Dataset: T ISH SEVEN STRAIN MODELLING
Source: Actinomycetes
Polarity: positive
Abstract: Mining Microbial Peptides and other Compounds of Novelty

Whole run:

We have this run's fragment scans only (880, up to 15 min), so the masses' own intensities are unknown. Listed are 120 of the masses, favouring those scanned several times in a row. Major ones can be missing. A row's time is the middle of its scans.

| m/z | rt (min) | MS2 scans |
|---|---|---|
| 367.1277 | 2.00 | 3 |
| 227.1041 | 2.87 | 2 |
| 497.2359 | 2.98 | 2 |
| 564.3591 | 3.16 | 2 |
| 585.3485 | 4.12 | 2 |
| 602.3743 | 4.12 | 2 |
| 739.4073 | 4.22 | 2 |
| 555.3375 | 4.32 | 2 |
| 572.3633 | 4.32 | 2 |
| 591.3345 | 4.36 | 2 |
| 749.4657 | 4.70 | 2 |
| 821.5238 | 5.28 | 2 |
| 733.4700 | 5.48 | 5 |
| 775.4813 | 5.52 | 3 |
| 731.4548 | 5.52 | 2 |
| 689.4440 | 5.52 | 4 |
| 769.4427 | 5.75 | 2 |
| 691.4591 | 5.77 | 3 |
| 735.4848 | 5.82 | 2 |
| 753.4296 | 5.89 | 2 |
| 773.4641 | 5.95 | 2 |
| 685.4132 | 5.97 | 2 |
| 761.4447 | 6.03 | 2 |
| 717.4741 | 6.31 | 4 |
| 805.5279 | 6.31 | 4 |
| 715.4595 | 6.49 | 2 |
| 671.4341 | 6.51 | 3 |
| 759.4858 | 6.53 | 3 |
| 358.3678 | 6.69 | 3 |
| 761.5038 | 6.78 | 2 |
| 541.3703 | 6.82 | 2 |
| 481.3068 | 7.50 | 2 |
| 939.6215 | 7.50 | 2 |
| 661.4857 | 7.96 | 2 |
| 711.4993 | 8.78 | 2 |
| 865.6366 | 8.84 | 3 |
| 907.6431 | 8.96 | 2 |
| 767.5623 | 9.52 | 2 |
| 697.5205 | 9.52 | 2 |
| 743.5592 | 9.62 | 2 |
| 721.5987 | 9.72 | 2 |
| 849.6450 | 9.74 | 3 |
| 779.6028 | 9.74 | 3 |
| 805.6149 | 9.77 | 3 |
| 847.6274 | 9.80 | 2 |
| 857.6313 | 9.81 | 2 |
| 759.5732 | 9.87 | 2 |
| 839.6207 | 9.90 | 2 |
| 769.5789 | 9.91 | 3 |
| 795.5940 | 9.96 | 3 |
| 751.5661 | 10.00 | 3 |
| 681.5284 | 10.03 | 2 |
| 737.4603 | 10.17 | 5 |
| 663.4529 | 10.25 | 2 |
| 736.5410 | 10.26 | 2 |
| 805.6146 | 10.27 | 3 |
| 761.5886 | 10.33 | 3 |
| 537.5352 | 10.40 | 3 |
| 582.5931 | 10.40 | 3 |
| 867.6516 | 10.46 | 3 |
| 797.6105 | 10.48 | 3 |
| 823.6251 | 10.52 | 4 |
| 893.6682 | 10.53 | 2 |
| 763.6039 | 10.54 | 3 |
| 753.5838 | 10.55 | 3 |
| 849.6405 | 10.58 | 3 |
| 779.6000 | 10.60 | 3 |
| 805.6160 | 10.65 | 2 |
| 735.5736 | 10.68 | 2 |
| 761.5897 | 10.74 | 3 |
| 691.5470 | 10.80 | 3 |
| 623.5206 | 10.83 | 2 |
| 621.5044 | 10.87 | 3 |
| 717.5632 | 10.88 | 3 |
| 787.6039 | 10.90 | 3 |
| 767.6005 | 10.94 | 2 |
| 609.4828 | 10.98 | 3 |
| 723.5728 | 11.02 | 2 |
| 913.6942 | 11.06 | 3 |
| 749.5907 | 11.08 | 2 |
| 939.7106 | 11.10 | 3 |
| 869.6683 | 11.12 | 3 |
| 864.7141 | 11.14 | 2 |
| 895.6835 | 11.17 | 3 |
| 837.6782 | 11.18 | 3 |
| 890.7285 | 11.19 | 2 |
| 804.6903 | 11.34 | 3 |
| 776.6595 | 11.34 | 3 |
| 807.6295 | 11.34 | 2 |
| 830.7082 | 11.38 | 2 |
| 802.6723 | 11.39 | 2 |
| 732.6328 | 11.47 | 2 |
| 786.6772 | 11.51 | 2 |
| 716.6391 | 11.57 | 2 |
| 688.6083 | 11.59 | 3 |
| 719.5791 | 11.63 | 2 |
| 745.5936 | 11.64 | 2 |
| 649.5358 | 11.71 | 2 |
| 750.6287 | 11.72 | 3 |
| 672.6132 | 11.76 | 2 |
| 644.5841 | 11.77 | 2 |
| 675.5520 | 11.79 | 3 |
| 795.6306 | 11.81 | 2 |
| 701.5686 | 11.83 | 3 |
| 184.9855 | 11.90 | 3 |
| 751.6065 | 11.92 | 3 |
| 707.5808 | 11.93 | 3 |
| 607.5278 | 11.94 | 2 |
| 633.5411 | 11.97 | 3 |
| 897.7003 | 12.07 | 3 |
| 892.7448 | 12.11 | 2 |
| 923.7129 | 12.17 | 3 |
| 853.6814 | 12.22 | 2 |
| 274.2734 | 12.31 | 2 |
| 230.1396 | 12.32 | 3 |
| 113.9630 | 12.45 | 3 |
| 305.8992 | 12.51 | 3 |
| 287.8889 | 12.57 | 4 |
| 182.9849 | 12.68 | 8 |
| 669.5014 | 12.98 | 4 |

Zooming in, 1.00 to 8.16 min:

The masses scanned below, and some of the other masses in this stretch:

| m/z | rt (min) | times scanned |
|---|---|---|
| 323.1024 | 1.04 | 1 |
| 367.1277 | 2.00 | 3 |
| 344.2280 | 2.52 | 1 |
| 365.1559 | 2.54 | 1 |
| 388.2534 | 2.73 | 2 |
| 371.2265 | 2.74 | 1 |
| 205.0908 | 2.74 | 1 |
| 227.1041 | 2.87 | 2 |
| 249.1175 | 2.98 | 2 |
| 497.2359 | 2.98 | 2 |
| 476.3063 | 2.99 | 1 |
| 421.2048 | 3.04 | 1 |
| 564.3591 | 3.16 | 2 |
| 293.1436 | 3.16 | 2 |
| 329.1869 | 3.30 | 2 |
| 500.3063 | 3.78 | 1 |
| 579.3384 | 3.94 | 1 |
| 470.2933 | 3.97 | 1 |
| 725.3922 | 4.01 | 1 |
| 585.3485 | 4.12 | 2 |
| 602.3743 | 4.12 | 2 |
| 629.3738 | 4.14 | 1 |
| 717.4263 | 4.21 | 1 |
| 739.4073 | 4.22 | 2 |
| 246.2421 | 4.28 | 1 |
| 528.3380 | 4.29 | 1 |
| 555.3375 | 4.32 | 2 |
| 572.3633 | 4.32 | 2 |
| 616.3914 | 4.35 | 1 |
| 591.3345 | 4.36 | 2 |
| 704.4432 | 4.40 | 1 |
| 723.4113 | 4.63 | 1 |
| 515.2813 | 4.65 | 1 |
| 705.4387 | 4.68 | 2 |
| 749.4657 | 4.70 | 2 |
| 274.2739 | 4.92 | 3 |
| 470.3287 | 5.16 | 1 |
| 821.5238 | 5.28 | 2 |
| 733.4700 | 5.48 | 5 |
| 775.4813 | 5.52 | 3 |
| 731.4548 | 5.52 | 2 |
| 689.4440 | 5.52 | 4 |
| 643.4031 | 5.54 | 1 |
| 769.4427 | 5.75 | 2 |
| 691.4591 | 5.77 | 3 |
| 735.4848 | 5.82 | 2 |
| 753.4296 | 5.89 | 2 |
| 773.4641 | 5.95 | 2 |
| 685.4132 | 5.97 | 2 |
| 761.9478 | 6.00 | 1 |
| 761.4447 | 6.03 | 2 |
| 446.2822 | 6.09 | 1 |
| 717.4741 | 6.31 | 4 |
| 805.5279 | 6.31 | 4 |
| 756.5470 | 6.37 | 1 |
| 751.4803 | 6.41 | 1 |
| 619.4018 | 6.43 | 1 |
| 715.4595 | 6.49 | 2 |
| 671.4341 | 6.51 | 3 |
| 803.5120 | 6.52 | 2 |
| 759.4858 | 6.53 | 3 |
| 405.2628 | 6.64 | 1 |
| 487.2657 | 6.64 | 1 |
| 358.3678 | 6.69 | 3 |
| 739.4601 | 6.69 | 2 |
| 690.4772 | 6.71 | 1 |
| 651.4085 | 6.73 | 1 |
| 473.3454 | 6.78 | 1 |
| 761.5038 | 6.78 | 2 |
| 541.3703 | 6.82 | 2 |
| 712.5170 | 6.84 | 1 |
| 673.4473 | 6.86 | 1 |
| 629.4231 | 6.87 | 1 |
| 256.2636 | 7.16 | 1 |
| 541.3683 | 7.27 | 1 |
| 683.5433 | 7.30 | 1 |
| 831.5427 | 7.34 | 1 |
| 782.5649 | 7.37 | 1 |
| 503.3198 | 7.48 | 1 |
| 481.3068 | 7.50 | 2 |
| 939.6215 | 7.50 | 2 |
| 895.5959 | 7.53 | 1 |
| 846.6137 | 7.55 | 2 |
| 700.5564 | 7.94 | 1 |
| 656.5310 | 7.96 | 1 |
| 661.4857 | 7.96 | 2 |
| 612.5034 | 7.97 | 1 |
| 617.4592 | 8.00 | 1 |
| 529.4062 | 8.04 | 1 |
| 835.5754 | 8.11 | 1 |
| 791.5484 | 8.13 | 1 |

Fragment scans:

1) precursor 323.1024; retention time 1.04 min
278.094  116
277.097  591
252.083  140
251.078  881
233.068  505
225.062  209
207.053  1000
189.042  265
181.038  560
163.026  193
Likely metal adduct ion.

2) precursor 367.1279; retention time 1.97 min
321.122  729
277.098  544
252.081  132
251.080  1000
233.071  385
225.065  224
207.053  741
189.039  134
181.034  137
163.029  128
Candidate ion formulas, none certain: C12H23N4O7S+ 0.13. Losses from the precursor: CH2O2 to 321.122.

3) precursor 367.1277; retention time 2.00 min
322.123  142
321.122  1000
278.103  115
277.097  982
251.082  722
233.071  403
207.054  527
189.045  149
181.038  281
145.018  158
Candidate ion formulas, none certain: C12H23N4O7S+ 0.10. Losses from the precursor: CH2O2 to 321.122.

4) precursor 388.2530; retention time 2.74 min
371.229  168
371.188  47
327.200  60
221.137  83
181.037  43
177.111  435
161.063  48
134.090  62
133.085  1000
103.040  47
Likely Octaethylene glycol, OCCOCCOCCOCCOCCOCCOCCOCCO (C16H34O9, [M+NH4]+). Likely class: Organooxygen compounds.
Peak formulas, by exact mass:
  103.040 C4H7O3+
  133.085 C6H13O3+ (*CCOCCOCCO)
  177.111 C8H17O4+ (*CCOCCOCCOCCO)
  327.200 C14H31O8+ (*OCCOCCOCCOCCOCCOCCOCCO)
  371.229 C16H35O9+
Ranked candidates for C16H34O9 [M+NH4]+:
  Octaethylene glycol, OCCOCCOCCOCCOCCOCCOCCOCCO, p=88%
  something else, p=12%

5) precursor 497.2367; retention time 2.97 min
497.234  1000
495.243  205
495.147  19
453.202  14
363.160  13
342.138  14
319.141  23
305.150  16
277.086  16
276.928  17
Composition C20H42KO11+; not identified further. This ion alone may not settle the call.

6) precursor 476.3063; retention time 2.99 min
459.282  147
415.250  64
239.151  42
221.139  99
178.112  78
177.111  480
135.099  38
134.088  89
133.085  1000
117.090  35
Likely decaethylene glycol, OCCOCCOCCOCCOCCOCCOCCOCCOCCOCCO (C20H42O11, [M+NH4]+). Likely class: Organooxygen compounds.
Peak formulas, by exact mass:
  133.085 C6H13O3+ (*CCOCCOCCO)
  177.111 C8H17O4+ (*CCOCCOCCOCCO)
  221.139 C10H21O5+ (*CCOCCOCCOCCOCCO)
  415.250 C18H39O10+ (*OCCOCCOCCOCCOCCOCCOCCOCCOCCO)
  459.282 C20H43O11+
Ranked candidates for C20H42O11 [M+NH4]+:
  decaethylene glycol, OCCOCCOCCOCCOCCOCCOCCOCCOCCOCCO, p=84%
  something else, p=16%

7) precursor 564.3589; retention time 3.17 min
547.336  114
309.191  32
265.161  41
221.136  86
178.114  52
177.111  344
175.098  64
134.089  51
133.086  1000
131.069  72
Likely dodecaethylene glycol, OCCOCCOCCOCCOCCOCCOCCOCCOCCOCCOCCOCCO (C24H50O13, [M+NH4]+). Likely class: Organooxygen compounds.
Peak formulas, by exact mass:
  131.069 C6H11O3+
  133.086 C6H13O3+ (*CCOCCOCCO)
  177.111 C8H17O4+ (*CCOCCOCCOCCO)
  221.136 C10H21O5+ (*CCOCCOCCOCCOCCO)
  547.336 C24H51O13+
Ranked candidates for C24H50O13 [M+NH4]+:
  dodecaethylene glycol, OCCOCCOCCOCCOCCOCCOCCOCCOCCOCCOCCOCCO, p=88%
  something else, p=12%

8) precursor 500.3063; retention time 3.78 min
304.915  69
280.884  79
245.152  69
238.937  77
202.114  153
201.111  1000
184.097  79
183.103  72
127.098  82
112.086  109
Tentative composition C22H46NO11+.
Peak formulas, by exact mass:
  184.097 C9H14NO3+
  201.111 C10H17O4+
  245.152 C16H21O2+

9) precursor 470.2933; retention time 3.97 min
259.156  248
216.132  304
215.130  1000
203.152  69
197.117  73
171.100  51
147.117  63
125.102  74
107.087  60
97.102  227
Low-mass fragments fit 147.117 C11H15+, 97.102 C7H13+.

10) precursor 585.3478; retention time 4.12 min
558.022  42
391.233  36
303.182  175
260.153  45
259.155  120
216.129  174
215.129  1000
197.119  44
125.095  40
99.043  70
Ion C27H53O13+, likely [M+H]+ of C27H52O13; structure open. A better scan would help confirm this.
Peak formulas, by exact mass:
  99.043 C5H7O2+
  215.129 C11H19O4+
  259.155 C13H23O5+
Ranked candidates for C27H52O13 [M+H]+:
  O=C(O)CCCCCCCC(=O)OCCOCCOCCOCCOCCOCCOCCOCCOCCO (in silico), p=7%
  O=C(CCCCCCCC(=O)OCCOCCOCCOCCOCCO)OCCOCCOCCOCCO (in silico), p=7%
  something else, p=86%

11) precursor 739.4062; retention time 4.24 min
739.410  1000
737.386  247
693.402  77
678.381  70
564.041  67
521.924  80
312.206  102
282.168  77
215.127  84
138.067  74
Tentative composition C33H64NaO16+. This ion alone may not settle the call.

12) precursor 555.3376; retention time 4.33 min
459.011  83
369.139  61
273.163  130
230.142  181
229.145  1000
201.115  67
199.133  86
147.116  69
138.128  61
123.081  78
Composition C26H51O12+; not identified further. A better scan would help confirm this.

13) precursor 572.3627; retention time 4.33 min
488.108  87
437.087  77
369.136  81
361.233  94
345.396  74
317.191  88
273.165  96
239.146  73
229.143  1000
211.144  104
[M+NH4]+ of C26H50O12; best candidate, uncertain: O=C(CCCCCCCCC(=O)OCCOCCOCCOCCO)OCCOCCOCCOCCO. A better scan would help confirm this.
Peak formulas, by exact mass:
  229.143 C12H21O4+
  273.165 C21H21+
Ranked candidates for C26H50O12 [M+NH4]+:
  O=C(CCCCCCCCC(=O)OCCOCCOCCOCCO)OCCOCCOCCOCCO, p=61%
  something else, p=39%

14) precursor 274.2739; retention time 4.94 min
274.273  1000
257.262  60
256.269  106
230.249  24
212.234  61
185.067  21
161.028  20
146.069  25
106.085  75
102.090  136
Composition C16H36NO2+; not identified further. A better scan would help confirm this.

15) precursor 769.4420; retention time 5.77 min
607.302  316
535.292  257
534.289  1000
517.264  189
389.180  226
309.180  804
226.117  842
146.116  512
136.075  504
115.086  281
Low-mass fragments fit 115.086 C5H11N2O+.

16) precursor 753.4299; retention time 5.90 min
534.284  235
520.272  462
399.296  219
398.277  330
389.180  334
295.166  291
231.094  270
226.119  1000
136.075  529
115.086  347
Candidate ion formulas, none certain: C33H57N10O10+ 0.13. Low-mass fragments fit 115.086 C5H11N2O+.

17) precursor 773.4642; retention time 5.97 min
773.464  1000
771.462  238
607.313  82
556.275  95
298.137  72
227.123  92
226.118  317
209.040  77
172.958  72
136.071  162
Not annotated.

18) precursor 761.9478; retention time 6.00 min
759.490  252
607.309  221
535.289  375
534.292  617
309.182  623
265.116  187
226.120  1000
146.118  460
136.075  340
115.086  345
Low-mass fragments fit 115.086 C5H11N2O+.

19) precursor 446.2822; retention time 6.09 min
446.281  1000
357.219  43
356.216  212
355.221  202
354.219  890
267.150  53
Tentative composition C27H41ClNO2+.
Peak formulas, by exact mass:
  267.150 C16H24ClO+
  354.219 C20H33ClNO2+
  356.216 C23H31ClN+
  446.281 C27H41ClNO2+ (precursor)
Ranked candidates for C27H41ClNO2 [M]+:
  Strepthonium A, CC(C)(C)CC(C)(C)c1ccc(OCCOCC[N+](C)(C)Cc2ccccc2)c(Cl)c1, p=26%
  something else, p=74%

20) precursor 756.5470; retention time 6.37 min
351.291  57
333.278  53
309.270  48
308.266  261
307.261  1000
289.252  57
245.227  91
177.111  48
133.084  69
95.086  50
Candidate ion formulas, none certain: C40H80NNaO8P+ 0.12. Low-mass fragments fit 95.086 C7H11+.

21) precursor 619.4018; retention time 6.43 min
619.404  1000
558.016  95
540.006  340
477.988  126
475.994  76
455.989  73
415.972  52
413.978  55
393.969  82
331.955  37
Tentative composition C30H60NaO11+.

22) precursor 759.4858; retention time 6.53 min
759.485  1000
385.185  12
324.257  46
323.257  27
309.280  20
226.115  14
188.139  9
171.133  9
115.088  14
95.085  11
Low-mass fragments fit 95.085 C7H11+.

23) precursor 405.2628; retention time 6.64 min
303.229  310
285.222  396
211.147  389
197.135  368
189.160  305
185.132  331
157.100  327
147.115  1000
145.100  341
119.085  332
Composition C24H37O5+; not identified further.
Peak formulas, by exact mass:
  119.085 C9H11+
  145.100 C11H13+
  157.100 C12H13+
  185.132 C14H17+
  211.147 C16H19+
  285.222 C20H29O+
  303.229 C20H31O2+

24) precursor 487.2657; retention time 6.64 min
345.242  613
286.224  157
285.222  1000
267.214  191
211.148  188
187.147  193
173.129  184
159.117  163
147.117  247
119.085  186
Low-mass fragments fit 159.117 C12H15+, 147.117 C11H15+, 119.085 C9H11+.

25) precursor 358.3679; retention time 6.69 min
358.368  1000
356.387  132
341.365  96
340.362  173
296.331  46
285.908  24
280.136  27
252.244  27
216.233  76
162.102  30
Composition C22H48NO2+; not identified further.

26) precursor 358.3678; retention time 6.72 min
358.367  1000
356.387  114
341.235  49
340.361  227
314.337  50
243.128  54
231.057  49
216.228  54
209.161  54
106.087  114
Tentative composition C22H48NO2+.

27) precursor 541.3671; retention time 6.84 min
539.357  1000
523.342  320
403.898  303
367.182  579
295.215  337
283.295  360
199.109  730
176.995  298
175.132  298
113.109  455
Tentative composition C28H55NaO6P+. This ion alone may not settle the call.

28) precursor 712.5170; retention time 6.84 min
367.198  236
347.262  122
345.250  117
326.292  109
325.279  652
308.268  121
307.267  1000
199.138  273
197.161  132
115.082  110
Unknown.

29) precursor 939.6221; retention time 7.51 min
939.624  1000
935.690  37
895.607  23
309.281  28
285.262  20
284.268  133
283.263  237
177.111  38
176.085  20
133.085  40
Tentative composition C46H92NaO17+.
Peak formulas, by exact mass:
  133.085 C6H13O3+
  177.111 C8H17O4+
  283.263 C18H35O2+
  939.624 C46H92NaO17+ (precursor)

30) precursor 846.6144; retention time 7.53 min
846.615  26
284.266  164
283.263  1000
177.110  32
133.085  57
[M+NH4]+ of C42H84O15; probably CCCCCCCCCCCCCCCC(=O)OCCOCCOCCOCCOCCOCCOCCOCCOCCOCCOCCOCCOCCO or a near isomer. Likely class: Fatty Acyls.
Peak formulas, by exact mass:
  133.085 C6H13O3+
  283.263 C18H35O2+
  846.615 C42H88NO15+ (precursor)

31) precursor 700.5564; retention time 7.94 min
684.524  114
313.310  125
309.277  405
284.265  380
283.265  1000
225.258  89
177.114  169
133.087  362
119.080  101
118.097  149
Tentative composition C36H78NO11+.

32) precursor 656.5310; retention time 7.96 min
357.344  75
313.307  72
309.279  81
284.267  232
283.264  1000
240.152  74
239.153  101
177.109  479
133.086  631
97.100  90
Tentative composition C34H74NO10+.
Peak formulas, by exact mass:
  97.100 C7H13+
  283.264 C18H35O2+
  309.279 C20H37O2+
  313.307 C20H41O2+

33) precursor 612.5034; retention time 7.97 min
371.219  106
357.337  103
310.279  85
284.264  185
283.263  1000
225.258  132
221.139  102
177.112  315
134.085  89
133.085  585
Ion C32H70NO9+, likely [M+NH4]+ of C32H66O9; structure open.
Peak formulas, by exact mass:
  225.258 C16H33+
  283.263 C18H35O2+
Ranked candidates for C32H66O9 [M+NH4]+:
  CCCCCCCCCCCCCCCCOCCOCCOCCOCCOCCOCCOCCOCCO, p=44%
  something else, p=56%

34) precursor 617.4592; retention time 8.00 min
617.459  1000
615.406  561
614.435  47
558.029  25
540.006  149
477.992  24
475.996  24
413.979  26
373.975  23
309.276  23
Elutes with scan 33, and together they fit one molecule, C32H66O9, as [M+NH4]+ there and [M+Na]+ here. The ion is then C32H66NaO9+.

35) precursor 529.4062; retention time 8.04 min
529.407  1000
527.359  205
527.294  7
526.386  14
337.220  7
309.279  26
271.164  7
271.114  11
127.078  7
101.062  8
Composition C28H58NaO7+; not identified further. This ion alone may not settle the call.

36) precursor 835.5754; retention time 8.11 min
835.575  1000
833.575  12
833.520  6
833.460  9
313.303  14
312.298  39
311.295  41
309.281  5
Tentative composition C42H84NaO14+. This ion alone may not settle the call.

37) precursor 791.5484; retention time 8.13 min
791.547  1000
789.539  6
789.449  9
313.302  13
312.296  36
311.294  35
Composition C40H80NaO13+; not identified further. This ion alone may not settle the call.

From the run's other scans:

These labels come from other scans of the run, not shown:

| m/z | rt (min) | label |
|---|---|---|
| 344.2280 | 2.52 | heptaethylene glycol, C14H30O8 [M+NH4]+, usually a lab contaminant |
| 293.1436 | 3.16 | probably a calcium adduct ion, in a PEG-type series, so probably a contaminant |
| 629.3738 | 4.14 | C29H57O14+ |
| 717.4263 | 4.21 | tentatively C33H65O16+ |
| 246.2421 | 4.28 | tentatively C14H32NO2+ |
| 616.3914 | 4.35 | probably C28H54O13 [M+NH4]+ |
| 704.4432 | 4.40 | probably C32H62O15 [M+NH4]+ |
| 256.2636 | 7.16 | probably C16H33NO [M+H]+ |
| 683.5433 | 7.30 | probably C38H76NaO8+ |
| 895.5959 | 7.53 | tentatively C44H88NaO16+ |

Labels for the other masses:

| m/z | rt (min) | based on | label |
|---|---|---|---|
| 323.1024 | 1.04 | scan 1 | probably a metal adduct ion |
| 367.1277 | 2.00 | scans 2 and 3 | not assigned |
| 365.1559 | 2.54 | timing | probably [M+K]+ of the molecule that gives 344.2280 (heptaethylene glycol), usually a lab contaminant |
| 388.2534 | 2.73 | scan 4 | likely Octaethylene glycol, C16H34O9 [M+NH4]+, usually a lab contaminant |
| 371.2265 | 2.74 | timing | probably [M+H]+ of the molecule that gives 388.2534 (likely Octaethylene glycol), usually a lab contaminant |
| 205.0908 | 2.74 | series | likely a PEG-type polymer or detergent, one of a series with steps of C2H4O |
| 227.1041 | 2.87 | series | likely a PEG-type polymer or detergent, one of a series with steps of C2H4O |
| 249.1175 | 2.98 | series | likely a PEG-type polymer or detergent, one of a series with steps of C2H4O |
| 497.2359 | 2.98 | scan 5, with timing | probably [M+K]+ of the molecule that gives 476.3063 (likely decaethylene glycol), usually a lab contaminant |
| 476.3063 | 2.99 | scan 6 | likely decaethylene glycol, C20H42O11 [M+NH4]+, usually a lab contaminant |
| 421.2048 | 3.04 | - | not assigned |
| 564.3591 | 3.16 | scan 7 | likely dodecaethylene glycol, C24H50O13 [M+NH4]+, usually a lab contaminant |
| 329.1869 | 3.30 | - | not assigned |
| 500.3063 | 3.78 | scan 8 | tentatively C22H46NO11+ |
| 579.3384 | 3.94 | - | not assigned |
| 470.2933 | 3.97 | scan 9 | not assigned |
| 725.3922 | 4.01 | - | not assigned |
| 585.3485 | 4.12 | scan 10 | probably C27H52O13 [M+H]+ |
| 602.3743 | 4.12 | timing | probably [M+NH4]+ of the molecule that gives 585.3485 (C27H52O13) |
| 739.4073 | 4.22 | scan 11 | tentatively C33H64NaO16+ |
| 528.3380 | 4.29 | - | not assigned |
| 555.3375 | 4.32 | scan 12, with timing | probably [M+H]+ of the molecule that gives 572.3633 (tentatively O=C(CCCCCCCCC(=O)OCCOCCOCCOCCO)OCCOCCOCCOCCO), usually a lab contaminant |
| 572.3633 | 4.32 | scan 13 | tentatively O=C(CCCCCCCCC(=O)OCCOCCOCCOCCO)OCCOCCOCCOCCO, C26H50O12 [M+NH4]+, usually a lab contaminant |
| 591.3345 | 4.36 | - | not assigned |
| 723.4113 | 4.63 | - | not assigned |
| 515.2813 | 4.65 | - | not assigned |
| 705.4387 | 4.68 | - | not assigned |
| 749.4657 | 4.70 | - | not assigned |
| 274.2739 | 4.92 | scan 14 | probably C16H36NO2+ |
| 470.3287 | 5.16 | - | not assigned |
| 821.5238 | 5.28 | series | likely a PEG-type polymer or detergent, one of a series with steps of C2H4O |
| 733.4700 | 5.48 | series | likely a PEG-type polymer or detergent, one of a series with steps of C2H4O |
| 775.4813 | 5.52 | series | likely a PEG-type polymer or detergent, one of a series with steps of C2H4O |
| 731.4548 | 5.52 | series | likely a PEG-type polymer or detergent, one of a series with steps of C2H4O |
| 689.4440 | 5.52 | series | likely a PEG-type polymer or detergent, one of a series with steps of C2H4O |
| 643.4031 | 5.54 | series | likely a PEG-type polymer or detergent, one of a series with steps of C2H4O |
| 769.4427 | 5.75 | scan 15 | not assigned |
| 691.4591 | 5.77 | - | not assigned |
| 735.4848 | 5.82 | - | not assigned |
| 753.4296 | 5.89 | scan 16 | not assigned |
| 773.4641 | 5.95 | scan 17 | not assigned |
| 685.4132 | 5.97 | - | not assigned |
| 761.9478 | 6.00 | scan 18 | not assigned |
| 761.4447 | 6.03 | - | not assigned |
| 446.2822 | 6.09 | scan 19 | tentatively C27H41ClNO2+ |
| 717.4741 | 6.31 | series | likely a PEG-type polymer or detergent, one of a series with steps of C2H4O |
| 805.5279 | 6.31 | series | likely a PEG-type polymer or detergent, one of a series with steps of C2H4O |
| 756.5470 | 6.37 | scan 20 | not assigned |
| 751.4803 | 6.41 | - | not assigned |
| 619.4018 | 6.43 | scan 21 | tentatively C30H60NaO11+ |
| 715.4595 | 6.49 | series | likely a PEG-type polymer or detergent, one of a series with steps of C2H4O |
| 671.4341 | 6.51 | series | likely a PEG-type polymer or detergent, one of a series with steps of C2H4O |
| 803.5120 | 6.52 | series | likely a PEG-type polymer or detergent, one of a series with steps of C2H4O |
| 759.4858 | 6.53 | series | likely a PEG-type polymer or detergent, one of a series with steps of C2H4O |
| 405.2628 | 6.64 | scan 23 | C24H37O5+ |
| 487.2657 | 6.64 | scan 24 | not assigned |
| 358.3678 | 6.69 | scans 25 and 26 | probably C22H48NO2+ |
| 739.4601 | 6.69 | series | likely a PEG-type polymer or detergent, one of a series with steps of C2H4O |
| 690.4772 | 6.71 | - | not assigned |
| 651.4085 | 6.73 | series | likely a PEG-type polymer or detergent, one of a series with steps of C2H4O |
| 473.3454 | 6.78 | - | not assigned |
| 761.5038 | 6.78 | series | likely a PEG-type polymer or detergent, one of a series with steps of C2H4O |
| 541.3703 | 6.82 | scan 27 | tentatively C28H55NaO6P+, in a PEG-type series, so probably a contaminant |
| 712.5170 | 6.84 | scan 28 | not assigned |
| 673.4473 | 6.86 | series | likely a PEG-type polymer or detergent, one of a series with steps of C2H4O |
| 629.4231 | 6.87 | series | likely a PEG-type polymer or detergent, one of a series with steps of C2H4O |
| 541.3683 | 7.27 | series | likely a PEG-type polymer or detergent, one of a series with steps of C2H4O |
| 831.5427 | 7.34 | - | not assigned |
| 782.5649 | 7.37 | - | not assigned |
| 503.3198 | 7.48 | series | likely a PEG-type polymer or detergent, one of a series with steps of C2H4O |
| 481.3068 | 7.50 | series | likely a PEG-type polymer or detergent, one of a series with steps of C2H4O |
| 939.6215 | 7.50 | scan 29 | tentatively C46H92NaO17+ |
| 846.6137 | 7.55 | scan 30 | likely CCCCCCCCCCCCCCCC(=O)OCCOCCOCCOCCOCCOCCOCCOCCOCCOCCOCCOCCOCCO or an isomer, C42H84O15 [M+NH4]+, usually a lab contaminant |
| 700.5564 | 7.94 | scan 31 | tentatively C36H78NO11+, in a PEG-type series, so probably a contaminant |
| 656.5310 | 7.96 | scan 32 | tentatively C34H74NO10+, in a PEG-type series, so probably a contaminant |
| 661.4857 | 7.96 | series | likely a PEG-type polymer or detergent, one of a series with steps of C2H4O |
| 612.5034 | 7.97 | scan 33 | probably C32H66O9 [M+NH4]+, in a PEG-type series, so probably a contaminant |
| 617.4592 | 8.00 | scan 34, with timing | probably [M+Na]+ of the molecule that gives 612.5034 (C32H66O9), in a PEG-type series, so probably a contaminant |
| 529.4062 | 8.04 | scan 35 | probably C28H58NaO7+, in a PEG-type series, so probably a contaminant |
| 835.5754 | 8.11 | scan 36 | tentatively C42H84NaO14+ |
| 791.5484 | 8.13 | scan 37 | probably C40H80NaO13+ |

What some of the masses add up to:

- At 2.52 min, 2 masses probably come from one molecule, heptaethylene glycol (C14H30O8), usually a lab contaminant: 344.2280 [M+NH4]+ and 365.1559 [M+K]+.
- At 2.73 min, 2 masses probably come from one molecule, likely Octaethylene glycol (C16H34O9), usually a lab contaminant: 388.2534 [M+NH4]+ and 371.2265 [M+H]+.
- At 2.99 min, 2 masses probably come from one molecule, likely decaethylene glycol (C20H42O11), usually a lab contaminant: 476.3063 [M+NH4]+ and 497.2359 [M+K]+.
- At 4.12 min, 2 masses probably come from one molecule, C27H52O13: 585.3485 [M+H]+ and 602.3743 [M+NH4]+.
- At 4.32 min, 2 masses probably come from one molecule, tentatively O=C(CCCCCCCCC(=O)OCCOCCOCCOCCO)OCCOCCOCCOCCO (C26H50O12), usually a lab contaminant: 572.3633 [M+NH4]+ and 555.3375 [M+H]+.
- At 7.97 min, 2 masses probably come from one molecule, C32H66O9, in a PEG-type series, so probably a contaminant: 612.5034 [M+NH4]+ and 617.4592 [M+Na]+.